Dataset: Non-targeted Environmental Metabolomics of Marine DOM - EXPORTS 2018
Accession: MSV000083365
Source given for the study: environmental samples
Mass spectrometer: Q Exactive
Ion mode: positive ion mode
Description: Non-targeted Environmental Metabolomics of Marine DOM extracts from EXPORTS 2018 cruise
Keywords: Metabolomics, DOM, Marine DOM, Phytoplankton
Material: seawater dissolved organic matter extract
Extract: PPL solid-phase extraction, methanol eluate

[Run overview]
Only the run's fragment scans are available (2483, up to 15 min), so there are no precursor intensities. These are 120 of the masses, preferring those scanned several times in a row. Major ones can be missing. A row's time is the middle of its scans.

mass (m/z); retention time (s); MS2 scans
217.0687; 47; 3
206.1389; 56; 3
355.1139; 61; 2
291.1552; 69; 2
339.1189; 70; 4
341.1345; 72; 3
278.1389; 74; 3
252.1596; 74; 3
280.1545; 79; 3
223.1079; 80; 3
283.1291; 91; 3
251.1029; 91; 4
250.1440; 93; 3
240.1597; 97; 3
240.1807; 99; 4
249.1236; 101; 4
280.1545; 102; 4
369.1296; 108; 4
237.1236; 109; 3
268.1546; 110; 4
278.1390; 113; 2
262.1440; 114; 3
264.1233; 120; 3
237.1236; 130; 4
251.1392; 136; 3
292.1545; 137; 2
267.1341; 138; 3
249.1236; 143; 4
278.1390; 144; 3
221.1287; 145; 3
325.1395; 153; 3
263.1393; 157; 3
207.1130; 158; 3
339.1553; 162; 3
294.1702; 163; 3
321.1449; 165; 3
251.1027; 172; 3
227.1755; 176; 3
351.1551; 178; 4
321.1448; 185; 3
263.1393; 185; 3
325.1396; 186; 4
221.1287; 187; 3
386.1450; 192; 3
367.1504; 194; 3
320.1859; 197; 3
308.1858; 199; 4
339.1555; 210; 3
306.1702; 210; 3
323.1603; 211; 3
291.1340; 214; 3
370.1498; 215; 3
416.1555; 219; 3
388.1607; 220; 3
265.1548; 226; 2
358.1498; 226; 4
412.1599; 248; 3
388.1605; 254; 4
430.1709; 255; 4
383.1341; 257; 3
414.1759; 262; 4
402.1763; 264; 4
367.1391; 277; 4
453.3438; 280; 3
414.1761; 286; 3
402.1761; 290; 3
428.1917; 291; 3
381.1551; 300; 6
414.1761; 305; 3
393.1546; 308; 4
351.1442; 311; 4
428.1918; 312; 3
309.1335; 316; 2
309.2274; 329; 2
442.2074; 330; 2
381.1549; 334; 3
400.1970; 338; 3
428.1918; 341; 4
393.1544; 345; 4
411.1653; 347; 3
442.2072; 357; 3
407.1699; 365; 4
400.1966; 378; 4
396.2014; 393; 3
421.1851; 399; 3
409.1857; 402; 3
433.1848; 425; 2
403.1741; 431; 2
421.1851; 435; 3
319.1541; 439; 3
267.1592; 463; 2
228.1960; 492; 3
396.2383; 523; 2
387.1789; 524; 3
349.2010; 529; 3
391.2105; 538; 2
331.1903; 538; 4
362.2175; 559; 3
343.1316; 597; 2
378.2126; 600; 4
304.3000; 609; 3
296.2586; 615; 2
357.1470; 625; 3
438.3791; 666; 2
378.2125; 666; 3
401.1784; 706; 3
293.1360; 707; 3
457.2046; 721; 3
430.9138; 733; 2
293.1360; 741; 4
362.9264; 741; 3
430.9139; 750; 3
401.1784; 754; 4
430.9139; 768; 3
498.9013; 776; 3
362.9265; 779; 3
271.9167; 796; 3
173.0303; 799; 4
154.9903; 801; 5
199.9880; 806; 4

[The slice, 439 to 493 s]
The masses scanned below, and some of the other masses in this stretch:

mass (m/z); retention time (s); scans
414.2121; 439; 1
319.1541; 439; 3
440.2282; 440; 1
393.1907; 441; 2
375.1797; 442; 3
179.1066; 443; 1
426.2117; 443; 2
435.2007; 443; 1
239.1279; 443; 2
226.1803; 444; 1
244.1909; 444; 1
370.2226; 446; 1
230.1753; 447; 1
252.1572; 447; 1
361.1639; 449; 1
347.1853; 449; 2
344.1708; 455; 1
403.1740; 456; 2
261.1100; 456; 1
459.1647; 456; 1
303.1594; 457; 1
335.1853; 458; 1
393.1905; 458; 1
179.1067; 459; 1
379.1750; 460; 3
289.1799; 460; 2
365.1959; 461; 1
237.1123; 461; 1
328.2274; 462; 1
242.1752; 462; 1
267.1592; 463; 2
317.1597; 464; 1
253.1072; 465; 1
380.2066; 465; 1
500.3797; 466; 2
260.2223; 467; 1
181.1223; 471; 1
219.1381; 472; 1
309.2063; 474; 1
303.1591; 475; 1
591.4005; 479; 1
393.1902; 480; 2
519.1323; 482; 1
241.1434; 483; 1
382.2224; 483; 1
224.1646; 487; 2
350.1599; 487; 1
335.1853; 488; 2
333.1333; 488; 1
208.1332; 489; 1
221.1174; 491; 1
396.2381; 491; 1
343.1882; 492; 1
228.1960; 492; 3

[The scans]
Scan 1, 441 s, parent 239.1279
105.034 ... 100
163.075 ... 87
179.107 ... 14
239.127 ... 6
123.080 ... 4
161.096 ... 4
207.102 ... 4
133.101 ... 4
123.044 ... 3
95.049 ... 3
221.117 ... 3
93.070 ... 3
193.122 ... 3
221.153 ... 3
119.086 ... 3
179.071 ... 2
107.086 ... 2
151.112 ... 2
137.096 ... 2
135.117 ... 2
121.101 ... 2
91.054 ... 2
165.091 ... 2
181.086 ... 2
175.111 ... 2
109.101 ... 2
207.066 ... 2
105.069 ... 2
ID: C13H19O4+; most likely C13H18O4 as [M+H]+. No structure assigned. Confidence 0.95. Likely class: Benzene and substituted derivatives.
Annotated peaks:
  105.034 C7H5O+
  161.096 C11H13O+ (loss of C2H6O3)
  163.075 C10H11O2+ (loss of C3H8O2)
  179.107 C11H15O2+ (loss of C2H4O2)
  239.127 C13H19O4+ (precursor)

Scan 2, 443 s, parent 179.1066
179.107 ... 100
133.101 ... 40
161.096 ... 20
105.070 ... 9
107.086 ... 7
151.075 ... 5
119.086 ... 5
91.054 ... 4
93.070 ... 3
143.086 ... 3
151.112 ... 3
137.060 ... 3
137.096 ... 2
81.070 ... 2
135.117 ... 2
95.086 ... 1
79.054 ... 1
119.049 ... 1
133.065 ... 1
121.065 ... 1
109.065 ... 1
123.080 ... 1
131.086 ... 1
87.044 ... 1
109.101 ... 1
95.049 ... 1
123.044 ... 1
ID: Ion formula C11H15O2+; adduct and structure open. Confidence 1.00.
Annotated peaks:
  81.070 C6H9+ (loss of C5H6O2)
  91.054 C7H7+ (loss of C4H8O2)
  93.070 C7H9+ (loss of C4H6O2)
  105.070 C8H9+ (loss of C3H6O2)
  107.086 C8H11+ (loss of C3H4O2)
  119.086 C9H11+ (loss of C2H4O2)
  133.101 C10H13+ (loss of CH2O2)
  135.117 C10H15+ (loss of CO2)
  137.060 C8H9O2+ (loss of C3H6)
  137.096 C9H13O+ (loss of C2H2O)
  143.086 C11H11+ (loss of 2 H2O)
  151.075 C9H11O2+ (loss of C2H4)
  151.112 C10H15O+ (loss of CO)
  161.096 C11H13O+ (loss of H2O)
  179.107 C11H15O2+ (precursor)

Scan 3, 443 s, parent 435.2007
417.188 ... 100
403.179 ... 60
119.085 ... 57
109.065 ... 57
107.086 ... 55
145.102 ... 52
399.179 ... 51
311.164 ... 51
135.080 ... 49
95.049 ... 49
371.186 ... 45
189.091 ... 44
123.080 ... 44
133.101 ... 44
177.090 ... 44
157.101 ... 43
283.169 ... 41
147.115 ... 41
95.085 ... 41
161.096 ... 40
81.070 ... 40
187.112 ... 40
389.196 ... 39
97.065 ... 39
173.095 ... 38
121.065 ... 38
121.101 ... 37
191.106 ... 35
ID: C23H31O8+; most likely C23H30O8 as [M+H]+. No structure assigned. A better scan would help confirm this. Confidence 0.71.
Annotated peaks:
  81.070 C6H9+
  95.049 C6H7O+
  95.085 C7H11+
  97.065 C6H9O+
  107.086 C8H11+
  109.065 C7H9O+
  119.085 C9H11+
  121.065 C8H9O+
  121.101 C9H13+
  133.101 C10H13+
  135.080 C9H11O+
  145.102 C11H13+
  157.101 C12H13+
  161.096 C11H13O+
  173.095 C12H13O+
  177.090 C11H13O2+
  187.112 C13H15O+
  189.091 C12H13O2+
  191.106 C12H15O2+
  283.169 C19H23O2+
  311.164 C20H23O3+
  371.186 C22H27O5+ (loss of CH2O2 + H2O)
  389.196 C22H29O6+ (loss of CH2O2)
  399.179 C23H27O6+ (loss of 2 H2O)

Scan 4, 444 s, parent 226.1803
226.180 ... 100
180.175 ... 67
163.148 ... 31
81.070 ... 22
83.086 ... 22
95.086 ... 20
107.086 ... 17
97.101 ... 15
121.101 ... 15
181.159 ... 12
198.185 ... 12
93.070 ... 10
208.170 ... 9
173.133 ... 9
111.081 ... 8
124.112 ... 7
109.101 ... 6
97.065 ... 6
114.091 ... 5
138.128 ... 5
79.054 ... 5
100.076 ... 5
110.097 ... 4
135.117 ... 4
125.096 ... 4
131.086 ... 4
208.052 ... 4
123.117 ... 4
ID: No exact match. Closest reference: Brassylic acid, O=C(O)CCCCCCCCCCCC(=O)O ([M+H-H2O]+ 227.1642), shifted by -0.9840 (+HN -O). Ion formula C13H24NO2+. Reads as O replaced by NH (such as acid to amide). The scaffold is a hypothesis.
Annotated peaks:
  79.054 C6H7+
  81.070 C6H9+
  83.086 C6H11+
  93.070 C7H9+
  95.086 C7H11+
  97.065 C6H9O+
  97.101 C7H13+
  100.076 C5H10NO+
  107.086 C8H11+
  109.101 C8H13+
  110.097 C7H12N+
  111.081 C7H11O+
  114.091 C6H12NO+
  121.101 C9H13+
  123.117 C9H15+
  124.112 C8H14N+
  125.096 C8H13O+
  131.086 C10H11+
  135.117 C10H15+ (loss of C3H9NO2)
  138.128 C9H16N+ (loss of C4H8O2)
  163.148 C12H19+ (loss of CH5NO2)
  173.133 C13H17+ (loss of 2 H2O + NH3)
  180.175 C12H22N+ (loss of CH2O2)
  181.159 C12H21O+ (loss of CH3NO)
  208.170 C13H22NO+ (loss of H2O)
  226.180 C13H24NO2+ (precursor)

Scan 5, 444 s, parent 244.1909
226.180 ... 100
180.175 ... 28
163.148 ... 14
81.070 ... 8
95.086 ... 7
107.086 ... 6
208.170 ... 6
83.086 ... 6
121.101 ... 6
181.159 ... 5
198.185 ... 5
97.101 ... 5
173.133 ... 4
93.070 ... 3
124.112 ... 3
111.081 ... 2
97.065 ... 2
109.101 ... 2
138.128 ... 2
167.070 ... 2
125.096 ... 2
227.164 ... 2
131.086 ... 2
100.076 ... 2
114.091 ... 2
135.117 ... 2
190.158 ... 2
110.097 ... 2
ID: C13H26NO3+; most likely C13H25NO3 as [M+H]+. No structure assigned. Confidence 0.99. Likely class: Fatty Acyls.
Chance of each structure for C13H25NO3 [M+H]+:
  13-amino-13-oxotridecanoic acid, NC(=O)CCCCCCCCCCCC(=O)O (in silico) (21%)
  something else (79%)
Annotated peaks:
  81.070 C6H9+
  83.086 C6H11+
  95.086 C7H11+
  97.101 C7H13+
  107.086 C8H11+
  121.101 C9H13+
  163.148 C12H19+
  173.133 C13H17+
  180.175 C12H22N+ (loss of CH2O2 + H2O)
  181.159 C12H21O+ (loss of CH5NO2)
  198.185 C12H24NO+ (loss of CH2O2)
  208.170 C13H22NO+ (loss of 2 H2O)
  226.180 C13H24NO2+ (loss of H2O)

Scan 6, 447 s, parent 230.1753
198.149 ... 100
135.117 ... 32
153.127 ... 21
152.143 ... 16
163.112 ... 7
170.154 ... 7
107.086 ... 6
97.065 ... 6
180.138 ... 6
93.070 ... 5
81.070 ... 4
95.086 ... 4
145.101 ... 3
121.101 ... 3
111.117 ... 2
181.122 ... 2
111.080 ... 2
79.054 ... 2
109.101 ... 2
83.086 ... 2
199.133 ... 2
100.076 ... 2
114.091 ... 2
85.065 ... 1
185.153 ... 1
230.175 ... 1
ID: C12H24NO3+; most likely C12H23NO3 as [M+H]+. No structure assigned. Confidence 1.00. Likely class: Fatty Acyls.
Annotated peaks:
  93.070 C7H9+
  97.065 C6H9O+
  107.086 C8H11+
  135.117 C10H15+
  152.143 C10H18N+ (loss of C2H6O3)
  153.127 C10H17O+ (loss of C2H7NO2)
  163.112 C11H15O+
  170.154 C10H20NO+ (loss of C2H4O2)
  180.138 C11H18NO+
  198.149 C11H20NO2+ (loss of CH4O)
  230.175 C12H24NO3+ (precursor)

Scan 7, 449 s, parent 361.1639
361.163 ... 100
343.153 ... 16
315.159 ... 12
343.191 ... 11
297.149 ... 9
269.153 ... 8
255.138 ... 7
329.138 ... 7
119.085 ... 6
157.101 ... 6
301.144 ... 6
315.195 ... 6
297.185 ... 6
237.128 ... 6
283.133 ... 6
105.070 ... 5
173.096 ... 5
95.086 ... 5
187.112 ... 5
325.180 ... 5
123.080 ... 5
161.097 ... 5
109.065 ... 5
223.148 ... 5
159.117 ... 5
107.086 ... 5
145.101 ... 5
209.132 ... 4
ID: C20H25O6+; most likely C20H24O6 as [M+H]+. No structure assigned. Confidence 0.85.
Annotated peaks:
  95.086 C7H11+
  105.070 C8H9+
  107.086 C8H11+
  109.065 C7H9O+
  119.085 C9H11+
  145.101 C11H13+
  157.101 C12H13+
  159.117 C12H15+
  161.097 C11H13O+
  173.096 C12H13O+
  187.112 C13H15O+
  209.132 C16H17+
  223.148 C17H19+
  237.128 C17H17O+
  255.138 C17H19O2+
  269.153 C18H21O2+ (loss of C2H4O4)
  283.133 C18H19O3+ (loss of C2H6O3)
  297.149 C19H21O3+ (loss of CH2O2 + H2O)
  301.144 C18H21O4+ (loss of C2H4O2)
  315.159 C19H23O4+ (loss of CH2O2)
  329.138 C19H21O5+ (loss of CH4O)
  343.153 C20H23O5+ (loss of H2O)
  361.163 C20H25O6+ (precursor)

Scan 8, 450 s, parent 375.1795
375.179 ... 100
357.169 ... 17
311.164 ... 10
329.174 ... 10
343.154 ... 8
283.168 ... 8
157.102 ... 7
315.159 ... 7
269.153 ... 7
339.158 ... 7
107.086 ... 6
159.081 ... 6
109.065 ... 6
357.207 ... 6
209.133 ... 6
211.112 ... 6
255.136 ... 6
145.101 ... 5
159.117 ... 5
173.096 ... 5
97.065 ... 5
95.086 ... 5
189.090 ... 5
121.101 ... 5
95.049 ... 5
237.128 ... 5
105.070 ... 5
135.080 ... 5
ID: Best ion formula, uncertain: C21H27O6+. Confidence 0.57.
Annotated peaks:
  95.049 C6H7O+
  95.086 C7H11+
  97.065 C6H9O+
  105.070 C8H9+
  107.086 C8H11+
  109.065 C7H9O+
  121.101 C9H13+
  135.080 C9H11O+
  145.101 C11H13+
  157.102 C12H13+
  159.081 C11H11O+
  159.117 C12H15+
  173.096 C12H13O+
  189.090 C12H13O2+
  209.133 C16H17+
  211.112 C15H15O+
  237.128 C17H17O+
  269.153 C18H21O2+
  283.168 C19H23O2+ (loss of C2H4O4)
  311.164 C20H23O3+ (loss of CH2O2 + H2O)
  315.159 C19H23O4+ (loss of C2H4O2)
  329.174 C20H25O4+ (loss of CH2O2)
  339.158 C21H23O4+ (loss of 2 H2O)
  343.154 C20H23O5+ (loss of CH4O)
  357.169 C21H25O5+ (loss of H2O)
  375.179 C21H27O6+ (precursor)

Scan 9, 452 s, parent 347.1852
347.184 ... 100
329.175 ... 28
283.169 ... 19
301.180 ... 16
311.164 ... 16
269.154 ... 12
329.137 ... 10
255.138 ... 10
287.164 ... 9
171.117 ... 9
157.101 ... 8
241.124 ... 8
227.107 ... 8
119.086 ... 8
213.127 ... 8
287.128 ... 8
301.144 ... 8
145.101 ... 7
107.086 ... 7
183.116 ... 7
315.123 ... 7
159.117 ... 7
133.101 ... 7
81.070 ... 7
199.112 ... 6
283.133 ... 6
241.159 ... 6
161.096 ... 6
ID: Ion formula C20H27O5+; adduct and structure open. Confidence 1.00.
Annotated peaks:
  81.070 C6H9+
  107.086 C8H11+
  119.086 C9H11+
  133.101 C10H13+
  145.101 C11H13+
  157.101 C12H13+
  159.117 C12H15+
  161.096 C11H13O+
  171.117 C13H15+
  183.116 C14H15+
  199.112 C14H15O+
  213.127 C15H17O+
  227.107 C15H15O2+
  241.159 C17H21O+
  255.138 C17H19O2+ (loss of C3H8O3)
  269.154 C18H21O2+ (loss of C2H6O3)
  283.133 C18H19O3+
  283.169 C19H23O2+ (loss of CH2O2 + H2O)
  287.128 C17H19O4+ (loss of C3H8O)
  287.164 C18H23O3+ (loss of C2H4O2)
  301.144 C18H21O4+ (loss of C2H6O)
  301.180 C19H25O3+ (loss of CH2O2)
  311.164 C20H23O3+ (loss of 2 H2O)
  329.175 C20H25O4+ (loss of H2O)
  347.184 C20H27O5+ (precursor)

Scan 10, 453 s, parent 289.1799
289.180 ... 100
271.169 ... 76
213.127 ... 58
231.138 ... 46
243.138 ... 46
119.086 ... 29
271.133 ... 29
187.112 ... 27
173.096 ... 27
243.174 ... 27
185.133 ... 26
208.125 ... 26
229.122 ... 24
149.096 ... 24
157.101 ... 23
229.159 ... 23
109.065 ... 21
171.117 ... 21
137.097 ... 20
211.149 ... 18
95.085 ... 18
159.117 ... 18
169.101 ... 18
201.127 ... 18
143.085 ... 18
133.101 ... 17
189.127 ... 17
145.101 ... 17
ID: Ion formula C18H25O3+; adduct and structure open. Confidence 1.00.
Annotated peaks:
  95.085 C7H11+
  109.065 C7H9O+
  119.086 C9H11+
  133.101 C10H13+
  137.097 C9H13O+
  143.085 C11H11+
  145.101 C11H13+
  149.096 C10H13O+
  157.101 C12H13+
  159.117 C12H15+
  169.101 C13H13+
  171.117 C13H15+
  173.096 C12H13O+
  185.133 C14H17+
  187.112 C13H15O+
  189.127 C13H17O+
  201.127 C14H17O+ (loss of C4H8O2)
  208.125 C16H16+•
  211.149 C16H19+ (loss of C2H6O3)
  213.127 C15H17O+ (loss of C3H8O2)
  229.122 C15H17O2+ (loss of C3H8O)
  229.159 C16H21O+ (loss of C2H4O2)
  231.138 C15H19O2+ (loss of C3H6O)
  243.138 C16H19O2+ (loss of C2H6O)
  243.174 C17H23O+ (loss of CH2O2)
  271.169 C18H23O2+ (loss of H2O)
  289.180 C18H25O3+ (precursor)

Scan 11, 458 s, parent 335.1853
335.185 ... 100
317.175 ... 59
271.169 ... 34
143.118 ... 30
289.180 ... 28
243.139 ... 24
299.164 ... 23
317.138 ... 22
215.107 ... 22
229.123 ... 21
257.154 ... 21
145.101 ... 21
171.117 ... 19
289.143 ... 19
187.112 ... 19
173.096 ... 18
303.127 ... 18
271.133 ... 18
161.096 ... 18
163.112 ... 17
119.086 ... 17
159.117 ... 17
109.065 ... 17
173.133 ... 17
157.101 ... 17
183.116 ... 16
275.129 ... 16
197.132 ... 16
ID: Ion formula C19H27O5+; adduct and structure open. Confidence 0.99.
Annotated peaks:
  109.065 C7H9O+
  119.086 C9H11+
  145.101 C11H13+
  157.101 C12H13+
  159.117 C12H15+
  161.096 C11H13O+
  163.112 C11H15O+
  171.117 C13H15+
  173.096 C12H13O+
  173.133 C13H17+
  183.116 C14H15+
  187.112 C13H15O+
  197.132 C15H17+
  215.107 C14H15O2+
  229.123 C15H17O2+
  243.139 C16H19O2+ (loss of C3H8O3)
  257.154 C17H21O2+ (loss of C2H6O3)
  271.133 C17H19O3+
  271.169 C18H23O2+ (loss of CH2O2 + H2O)
  289.143 C17H21O4+ (loss of C2H6O)
  289.180 C18H25O3+ (loss of CH2O2)
  299.164 C19H23O3+ (loss of 2 H2O)
  317.175 C19H25O4+ (loss of H2O)
  335.185 C19H27O5+ (precursor)

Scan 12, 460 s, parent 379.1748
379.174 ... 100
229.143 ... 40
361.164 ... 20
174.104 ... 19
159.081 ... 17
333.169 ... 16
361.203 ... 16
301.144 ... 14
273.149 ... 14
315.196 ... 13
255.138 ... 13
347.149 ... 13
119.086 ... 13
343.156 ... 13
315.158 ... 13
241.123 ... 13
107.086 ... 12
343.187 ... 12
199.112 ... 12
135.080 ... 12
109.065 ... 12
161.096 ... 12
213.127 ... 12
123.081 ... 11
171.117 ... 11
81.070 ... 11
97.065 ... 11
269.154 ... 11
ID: Ion formula C20H27O7+; adduct and structure open. Confidence 1.00.
Annotated peaks:
  81.070 C6H9+
  97.065 C6H9O+
  107.086 C8H11+
  109.065 C7H9O+
  119.086 C9H11+
  135.080 C9H11O+
  159.081 C11H11O+
  161.096 C11H13O+
  171.117 C13H15+
  174.104 C12H14O+•
  199.112 C14H15O+
  213.127 C15H17O+
  229.143 C12H21O4+
  241.123 C16H17O2+
  255.138 C17H19O2+
  269.154 C18H21O2+
  273.149 C17H21O3+
  301.144 C18H21O4+ (loss of C2H6O3)
  333.169 C19H25O5+ (loss of CH2O2)
  347.149 C19H23O6+ (loss of CH4O)
  361.164 C20H25O6+ (loss of H2O)
  379.174 C20H27O7+ (precursor)

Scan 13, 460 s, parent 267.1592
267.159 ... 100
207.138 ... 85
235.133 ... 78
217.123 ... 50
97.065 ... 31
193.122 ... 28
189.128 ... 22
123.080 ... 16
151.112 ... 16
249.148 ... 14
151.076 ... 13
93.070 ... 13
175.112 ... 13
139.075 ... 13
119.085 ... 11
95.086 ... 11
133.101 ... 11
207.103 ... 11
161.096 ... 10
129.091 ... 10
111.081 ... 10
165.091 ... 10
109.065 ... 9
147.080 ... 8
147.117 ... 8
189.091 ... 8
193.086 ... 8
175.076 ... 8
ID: Ion formula C15H23O4+; adduct and structure open. Confidence 1.00.
Annotated peaks:
  93.070 C7H9+
  95.086 C7H11+
  97.065 C6H9O+
  109.065 C7H9O+
  111.081 C7H11O+
  119.085 C9H11+
  129.091 C7H13O2+
  133.101 C10H13+
  139.075 C8H11O2+
  147.080 C10H11O+
  147.117 C11H15+
  151.076 C9H11O2+
  151.112 C10H15O+
  161.096 C11H13O+
  165.091 C10H13O2+
  175.112 C12H15O+ (loss of C3H8O3)
  189.091 C12H13O2+
  189.128 C13H17O+ (loss of C2H6O3)
  193.086 C11H13O3+ (loss of C4H10O)
  193.122 C12H17O2+ (loss of C3H6O2)
  207.138 C13H19O2+ (loss of C2H4O2)
  217.123 C14H17O2+
  235.133 C14H19O3+ (loss of CH4O)
  249.148 C15H21O3+ (loss of H2O)
  267.159 C15H23O4+ (precursor)

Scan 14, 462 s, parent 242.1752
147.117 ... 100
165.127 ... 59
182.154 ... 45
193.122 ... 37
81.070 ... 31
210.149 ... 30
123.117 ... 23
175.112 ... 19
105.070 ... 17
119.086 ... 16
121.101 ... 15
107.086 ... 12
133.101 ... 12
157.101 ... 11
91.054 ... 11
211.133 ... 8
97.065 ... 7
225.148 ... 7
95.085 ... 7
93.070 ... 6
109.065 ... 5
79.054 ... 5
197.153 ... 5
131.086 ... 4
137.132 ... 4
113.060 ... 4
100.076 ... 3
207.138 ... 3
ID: Ion formula C13H24NO3+; adduct and structure open. Confidence 1.00. Likely class: Fatty Acyls.
Annotated peaks:
  79.054 C6H7+
  81.070 C6H9+
  91.054 C7H7+
  93.070 C7H9+
  95.085 C7H11+
  97.065 C6H9O+
  105.070 C8H9+
  107.086 C8H11+
  109.065 C7H9O+
  119.086 C9H11+
  121.101 C9H13+
  123.117 C9H15+
  133.101 C10H13+
  147.117 C11H15+
  157.101 C12H13+
  165.127 C11H17O+ (loss of C2H7NO2)
  175.112 C12H15O+
  182.154 C11H20NO+ (loss of C2H4O2)
  193.122 C12H17O2+
  197.153 C12H21O2+ (loss of CH3NO)
  210.149 C12H20NO2+ (loss of CH4O)
  211.133 C12H19O3+ (loss of CH5N)
  225.148 C13H21O3+ (loss of NH3)

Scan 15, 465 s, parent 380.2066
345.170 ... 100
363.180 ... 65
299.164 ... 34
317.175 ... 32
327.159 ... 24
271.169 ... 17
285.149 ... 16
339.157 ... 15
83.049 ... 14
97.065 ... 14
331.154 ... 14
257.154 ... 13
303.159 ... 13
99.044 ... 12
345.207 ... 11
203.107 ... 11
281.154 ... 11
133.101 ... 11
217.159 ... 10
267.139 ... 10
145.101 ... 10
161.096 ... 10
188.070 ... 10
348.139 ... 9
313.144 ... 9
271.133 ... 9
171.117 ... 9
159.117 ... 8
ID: C20H30NO6+; most likely C20H26O6 as [M+NH4]+. No structure assigned. Confidence 0.97.
Annotated peaks:
  83.049 C5H7O+
  97.065 C6H9O+
  99.044 C5H7O2+
  133.101 C10H13+
  145.101 C11H13+
  159.117 C12H15+
  161.096 C11H13O+
  171.117 C13H15+
  188.070 C11H10NO2+
  203.107 C13H15O2+
  217.159 C15H21O+
  257.154 C17H21O2+
  271.133 C17H19O3+
  271.169 C18H23O2+
  281.154 C19H21O2+
  285.149 C18H21O3+
  299.164 C19H23O3+
  303.159 C18H23O4+ (loss of C2H7NO2)
  313.144 C19H21O4+
  317.175 C19H25O4+ (loss of CH5NO2)
  327.159 C20H23O4+ (loss of 2 H2O + NH3)
  331.154 C19H23O5+
  345.170 C20H25O5+ (loss of H2O + NH3)
  363.180 C20H27O6+ (loss of NH3)

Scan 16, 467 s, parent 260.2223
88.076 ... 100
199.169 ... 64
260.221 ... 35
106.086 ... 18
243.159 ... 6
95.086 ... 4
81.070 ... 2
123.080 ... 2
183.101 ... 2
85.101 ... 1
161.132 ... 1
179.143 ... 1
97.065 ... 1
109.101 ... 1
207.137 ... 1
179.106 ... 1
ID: C14H30NO3+; most likely C14H29NO3 as [M+H]+. No structure assigned. Confidence 0.99. Likely class: Fatty Acyls.
Annotated peaks:
  88.076 C4H10NO+
  106.086 C4H12NO2+
  199.169 C12H23O2+ (loss of C2H7NO)
  260.221 C14H30NO3+ (precursor)

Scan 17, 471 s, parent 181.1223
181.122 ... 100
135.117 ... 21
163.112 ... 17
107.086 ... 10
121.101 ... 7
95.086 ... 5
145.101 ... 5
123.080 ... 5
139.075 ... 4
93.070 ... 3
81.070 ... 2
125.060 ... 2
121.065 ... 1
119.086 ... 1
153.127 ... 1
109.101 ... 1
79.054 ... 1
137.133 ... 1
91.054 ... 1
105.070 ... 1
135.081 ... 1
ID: [M+H]+ of Dihydroactinidiolide (C11H16O2); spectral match. C1CCC(C)(C)C2=CC(=O)OC12C. Compound class: Organoheterocyclic compounds > Benzofurans.
Annotated peaks:
  79.054 C6H7+
  81.070 C6H9+
  91.054 C7H7+ (loss of C4H10O2)
  93.070 C7H9+ (loss of C4H8O2)
  95.086 C7H11+ (loss of C4H6O2)
  105.070 C8H9+ (loss of C3H8O2)
  107.086 C8H11+ (loss of C3H6O2)
  109.101 C8H13+ (loss of C3H4O2)
  119.086 C9H11+ (loss of C2H6O2)
  121.065 C8H9O+ (loss of C3H8O)
  121.101 C9H13+ (loss of C2H4O2)
  125.060 C7H9O2+ (loss of C4H8)
  135.117 C10H15+ (loss of CH2O2)
  137.133 C10H17+ (loss of CO2)
  139.075 C8H11O2+ (loss of C3H6)
  145.101 C11H13+ (loss of 2 H2O)
  153.127 C10H17O+ (loss of CO)
  163.112 C11H15O+ (loss of H2O)
  181.122 C11H17O2+ (precursor)

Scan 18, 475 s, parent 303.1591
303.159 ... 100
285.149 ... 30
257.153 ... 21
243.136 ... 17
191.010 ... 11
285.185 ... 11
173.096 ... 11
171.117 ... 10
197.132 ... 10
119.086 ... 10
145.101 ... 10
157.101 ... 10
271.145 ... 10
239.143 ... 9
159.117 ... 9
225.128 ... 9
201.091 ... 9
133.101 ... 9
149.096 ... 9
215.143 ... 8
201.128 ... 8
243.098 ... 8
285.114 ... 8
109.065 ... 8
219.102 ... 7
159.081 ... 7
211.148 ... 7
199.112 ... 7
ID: Ion formula C18H23O4+; adduct and structure open. Confidence 1.00.
Annotated peaks:
  109.065 C7H9O+
  119.086 C9H11+
  133.101 C10H13+
  145.101 C11H13+
  149.096 C10H13O+
  157.101 C12H13+
  159.081 C11H11O+
  159.117 C12H15+
  171.117 C13H15+
  173.096 C12H13O+
  197.132 C15H17+
  199.112 C14H15O+
  201.091 C13H13O2+
  201.128 C14H17O+
  211.148 C16H19+ (loss of C2H4O4)
  215.143 C15H19O+ (loss of C3H4O3)
  219.102 C13H15O3+ (loss of C5H8O)
  225.128 C16H17O+ (loss of C2H6O3)
  239.143 C17H19O+ (loss of CH2O2 + H2O)
  257.153 C17H21O2+ (loss of CH2O2)
  285.149 C18H21O3+ (loss of H2O)
  303.159 C18H23O4+ (precursor)

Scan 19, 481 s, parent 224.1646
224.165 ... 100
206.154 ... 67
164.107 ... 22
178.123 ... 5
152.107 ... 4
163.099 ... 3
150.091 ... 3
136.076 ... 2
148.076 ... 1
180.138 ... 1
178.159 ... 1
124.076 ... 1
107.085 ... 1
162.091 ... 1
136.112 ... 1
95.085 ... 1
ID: C13H22NO2+; most likely C13H21NO2 as [M+H]+. No structure assigned. Confidence 0.86.
Annotated peaks:
  150.091 C9H12NO+ (loss of C4H10O)
  152.107 C9H14NO+ (loss of C4H8O)
  164.107 C10H14NO+ (loss of C3H8O)
  178.123 C11H16NO+ (loss of C2H6O)
  206.154 C13H20NO+ (loss of H2O)
  224.165 C13H22NO2+ (precursor)

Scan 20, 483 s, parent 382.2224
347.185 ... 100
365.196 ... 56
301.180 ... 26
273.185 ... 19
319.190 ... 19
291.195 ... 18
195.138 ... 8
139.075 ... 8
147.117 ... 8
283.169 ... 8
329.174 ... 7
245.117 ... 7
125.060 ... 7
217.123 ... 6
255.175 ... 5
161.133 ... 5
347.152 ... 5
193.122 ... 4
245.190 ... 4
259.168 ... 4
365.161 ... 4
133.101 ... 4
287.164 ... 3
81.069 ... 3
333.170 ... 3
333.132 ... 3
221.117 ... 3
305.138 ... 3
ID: C20H32NO6+; most likely C20H28O6 as [M+NH4]+. No structure assigned. Confidence 1.00.
Annotated peaks:
  125.060 C7H9O2+
  139.075 C8H11O2+
  147.117 C11H15+
  161.133 C12H17+
  193.122 C12H17O2+
  195.138 C12H19O2+
  217.123 C14H17O2+
  245.190 C17H25O+
  255.175 C18H23O+
  273.185 C18H25O2+
  283.169 C19H23O2+
  291.195 C18H27O3+ (loss of C2H5NO3)
  301.180 C19H25O3+
  319.190 C19H27O4+ (loss of CH5NO2)
  329.174 C20H25O4+ (loss of 2 H2O + NH3)
  347.185 C20H27O5+ (loss of H2O + NH3)
  365.196 C20H29O6+ (loss of NH3)

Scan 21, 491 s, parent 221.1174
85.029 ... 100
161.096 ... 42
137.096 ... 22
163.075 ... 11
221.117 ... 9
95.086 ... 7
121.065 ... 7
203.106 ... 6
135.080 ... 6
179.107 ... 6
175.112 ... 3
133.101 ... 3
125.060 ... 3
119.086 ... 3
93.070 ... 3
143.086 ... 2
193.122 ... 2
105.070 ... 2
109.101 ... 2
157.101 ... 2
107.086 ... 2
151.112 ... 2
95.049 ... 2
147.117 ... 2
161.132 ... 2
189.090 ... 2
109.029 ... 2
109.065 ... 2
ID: Ion formula C13H17O3+; adduct and structure open. Confidence 1.00.
Annotated peaks:
  85.029 C4H5O2+
  95.086 C7H11+
  121.065 C8H9O+
  135.080 C9H11O+ (loss of C4H6O2)
  137.096 C9H13O+ (loss of C4H4O2)
  161.096 C11H13O+ (loss of C2H4O2)
  163.075 C10H11O2+ (loss of C3H6O)
  179.107 C11H15O2+ (loss of C2H2O)
  203.106 C13H15O2+ (loss of H2O)
  221.117 C13H17O3+ (precursor)

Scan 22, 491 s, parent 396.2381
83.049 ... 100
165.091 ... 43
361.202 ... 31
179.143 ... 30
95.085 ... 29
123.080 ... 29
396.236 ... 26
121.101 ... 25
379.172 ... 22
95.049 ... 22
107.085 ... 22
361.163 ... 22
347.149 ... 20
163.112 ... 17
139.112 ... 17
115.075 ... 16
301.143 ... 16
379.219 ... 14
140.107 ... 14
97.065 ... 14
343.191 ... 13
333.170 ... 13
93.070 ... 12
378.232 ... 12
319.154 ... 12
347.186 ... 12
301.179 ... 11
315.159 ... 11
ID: Ion formula C21H34NO6+; adduct and structure open. Confidence 1.00.
Annotated peaks:
  83.049 C5H7O+
  93.070 C7H9+
  95.049 C6H7O+
  95.085 C7H11+
  97.065 C6H9O+
  107.085 C8H11+
  115.075 C6H11O2+
  121.101 C9H13+
  139.112 C9H15O+
  140.107 C8H14NO+
  163.112 C11H15O+
  165.091 C10H13O2+
  179.143 C12H19O+
  301.143 C18H21O4+
  301.179 C19H25O3+
  315.159 C19H23O4+
  319.154 C18H23O5+
  333.170 C19H25O5+
  343.191 C21H27O4+ (loss of 2 H2O + NH3)
  347.186 C20H27O5+
  361.202 C21H29O5+ (loss of H2O + NH3)
  396.236 C21H34NO6+ (precursor)

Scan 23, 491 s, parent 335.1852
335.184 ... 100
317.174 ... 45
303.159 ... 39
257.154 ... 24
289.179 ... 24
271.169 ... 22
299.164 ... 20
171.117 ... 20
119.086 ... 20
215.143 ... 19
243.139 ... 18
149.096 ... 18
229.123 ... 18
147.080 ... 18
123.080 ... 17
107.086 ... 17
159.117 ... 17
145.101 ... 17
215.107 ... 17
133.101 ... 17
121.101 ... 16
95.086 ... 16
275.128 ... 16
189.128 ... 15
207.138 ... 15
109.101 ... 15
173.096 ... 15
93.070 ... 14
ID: Ion formula C19H27O5+; adduct and structure open. Confidence 1.00.
Annotated peaks:
  93.070 C7H9+
  95.086 C7H11+
  107.086 C8H11+
  109.101 C8H13+
  119.086 C9H11+
  121.101 C9H13+
  133.101 C10H13+
  145.101 C11H13+
  147.080 C10H11O+
  149.096 C10H13O+
  159.117 C12H15+
  171.117 C13H15+
  173.096 C12H13O+
  189.128 C13H17O+
  207.138 C13H19O2+
  215.107 C14H15O2+
  215.143 C15H19O+
  229.123 C15H17O2+
  257.154 C17H21O2+ (loss of C2H6O3)
  271.169 C18H23O2+ (loss of CH2O2 + H2O)
  275.128 C16H19O4+ (loss of C3H8O)
  289.179 C18H25O3+ (loss of CH2O2)
  299.164 C19H23O3+ (loss of 2 H2O)
  303.159 C18H23O4+ (loss of CH4O)
  317.174 C19H25O4+ (loss of H2O)
  335.184 C19H27O5+ (precursor)

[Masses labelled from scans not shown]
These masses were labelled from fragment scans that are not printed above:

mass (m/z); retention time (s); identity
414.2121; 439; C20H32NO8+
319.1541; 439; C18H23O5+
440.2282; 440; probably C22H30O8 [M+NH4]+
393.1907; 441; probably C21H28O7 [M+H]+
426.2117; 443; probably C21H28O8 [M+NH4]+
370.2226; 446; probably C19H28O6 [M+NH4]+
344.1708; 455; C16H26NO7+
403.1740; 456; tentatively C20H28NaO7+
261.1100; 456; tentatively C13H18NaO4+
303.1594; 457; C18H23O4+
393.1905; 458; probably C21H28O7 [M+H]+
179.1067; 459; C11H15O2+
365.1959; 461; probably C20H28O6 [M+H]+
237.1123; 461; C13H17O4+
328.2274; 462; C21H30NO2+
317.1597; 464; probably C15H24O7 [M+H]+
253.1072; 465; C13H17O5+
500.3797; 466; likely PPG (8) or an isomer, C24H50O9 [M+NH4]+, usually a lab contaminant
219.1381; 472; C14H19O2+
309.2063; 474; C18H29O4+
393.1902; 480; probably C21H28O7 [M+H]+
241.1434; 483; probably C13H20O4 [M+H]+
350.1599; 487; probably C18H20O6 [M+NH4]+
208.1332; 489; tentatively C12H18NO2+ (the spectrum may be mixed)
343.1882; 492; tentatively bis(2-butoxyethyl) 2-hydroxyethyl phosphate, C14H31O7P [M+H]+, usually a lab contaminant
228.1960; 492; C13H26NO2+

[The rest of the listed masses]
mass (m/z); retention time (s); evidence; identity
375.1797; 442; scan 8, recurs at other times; tentatively C21H27O6+ (perhaps background, or a peak's tail)
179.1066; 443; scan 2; C11H15O2+
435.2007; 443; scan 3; probably C23H30O8 [M+H]+
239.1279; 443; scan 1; probably C13H18O4 [M+H]+
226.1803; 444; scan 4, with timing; probably [M+H-H2O]+ of the molecule that gives 244.1909 (C13H25NO3)
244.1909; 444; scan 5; probably C13H25NO3 [M+H]+
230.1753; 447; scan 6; probably C12H23NO3 [M+H]+
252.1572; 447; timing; probably [M+Na]+ of the molecule that gives 230.1753 (C12H23NO3)
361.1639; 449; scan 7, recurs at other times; probably C20H24O6 [M+H]+ (perhaps background, or a peak's tail)
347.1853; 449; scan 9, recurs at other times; C20H27O5+ (perhaps background, or a peak's tail)
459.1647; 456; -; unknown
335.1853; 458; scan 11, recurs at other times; C19H27O5+ (perhaps background, or a peak's tail)
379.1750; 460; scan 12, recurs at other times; C20H27O7+ (perhaps background, or a peak's tail)
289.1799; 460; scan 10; C18H25O3+
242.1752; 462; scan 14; C13H24NO3+
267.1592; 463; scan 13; C15H23O4+
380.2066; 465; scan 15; probably C20H26O6 [M+NH4]+
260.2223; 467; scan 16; probably C14H29NO3 [M+H]+
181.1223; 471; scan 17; putatively Dihydroactinidiolide, C11H16O2 [M+H]+
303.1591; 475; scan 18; C18H23O4+
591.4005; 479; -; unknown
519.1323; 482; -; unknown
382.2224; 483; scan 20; probably C20H28O6 [M+NH4]+
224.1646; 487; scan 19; probably C13H21NO2 [M+H]+
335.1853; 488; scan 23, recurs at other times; C19H27O5+ (perhaps background, or a peak's tail)
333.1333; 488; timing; probably [M+H]+ of the molecule that gives 350.1599 (C18H20O6)
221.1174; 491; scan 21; C13H17O3+
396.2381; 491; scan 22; C21H34NO6+

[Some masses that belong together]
- At 444 s, 2 masses probably come from one molecule, C13H25NO3: 244.1909 [M+H]+ and 226.1803 [M+H-H2O]+.
- At 447 s, 2 masses probably come from one molecule, C12H23NO3: 230.1753 [M+H]+ and 252.1572 [M+Na]+.
- At 487 s, 2 masses probably come from one molecule, C18H20O6: 350.1599 [M+NH4]+ and 333.1333 [M+H]+.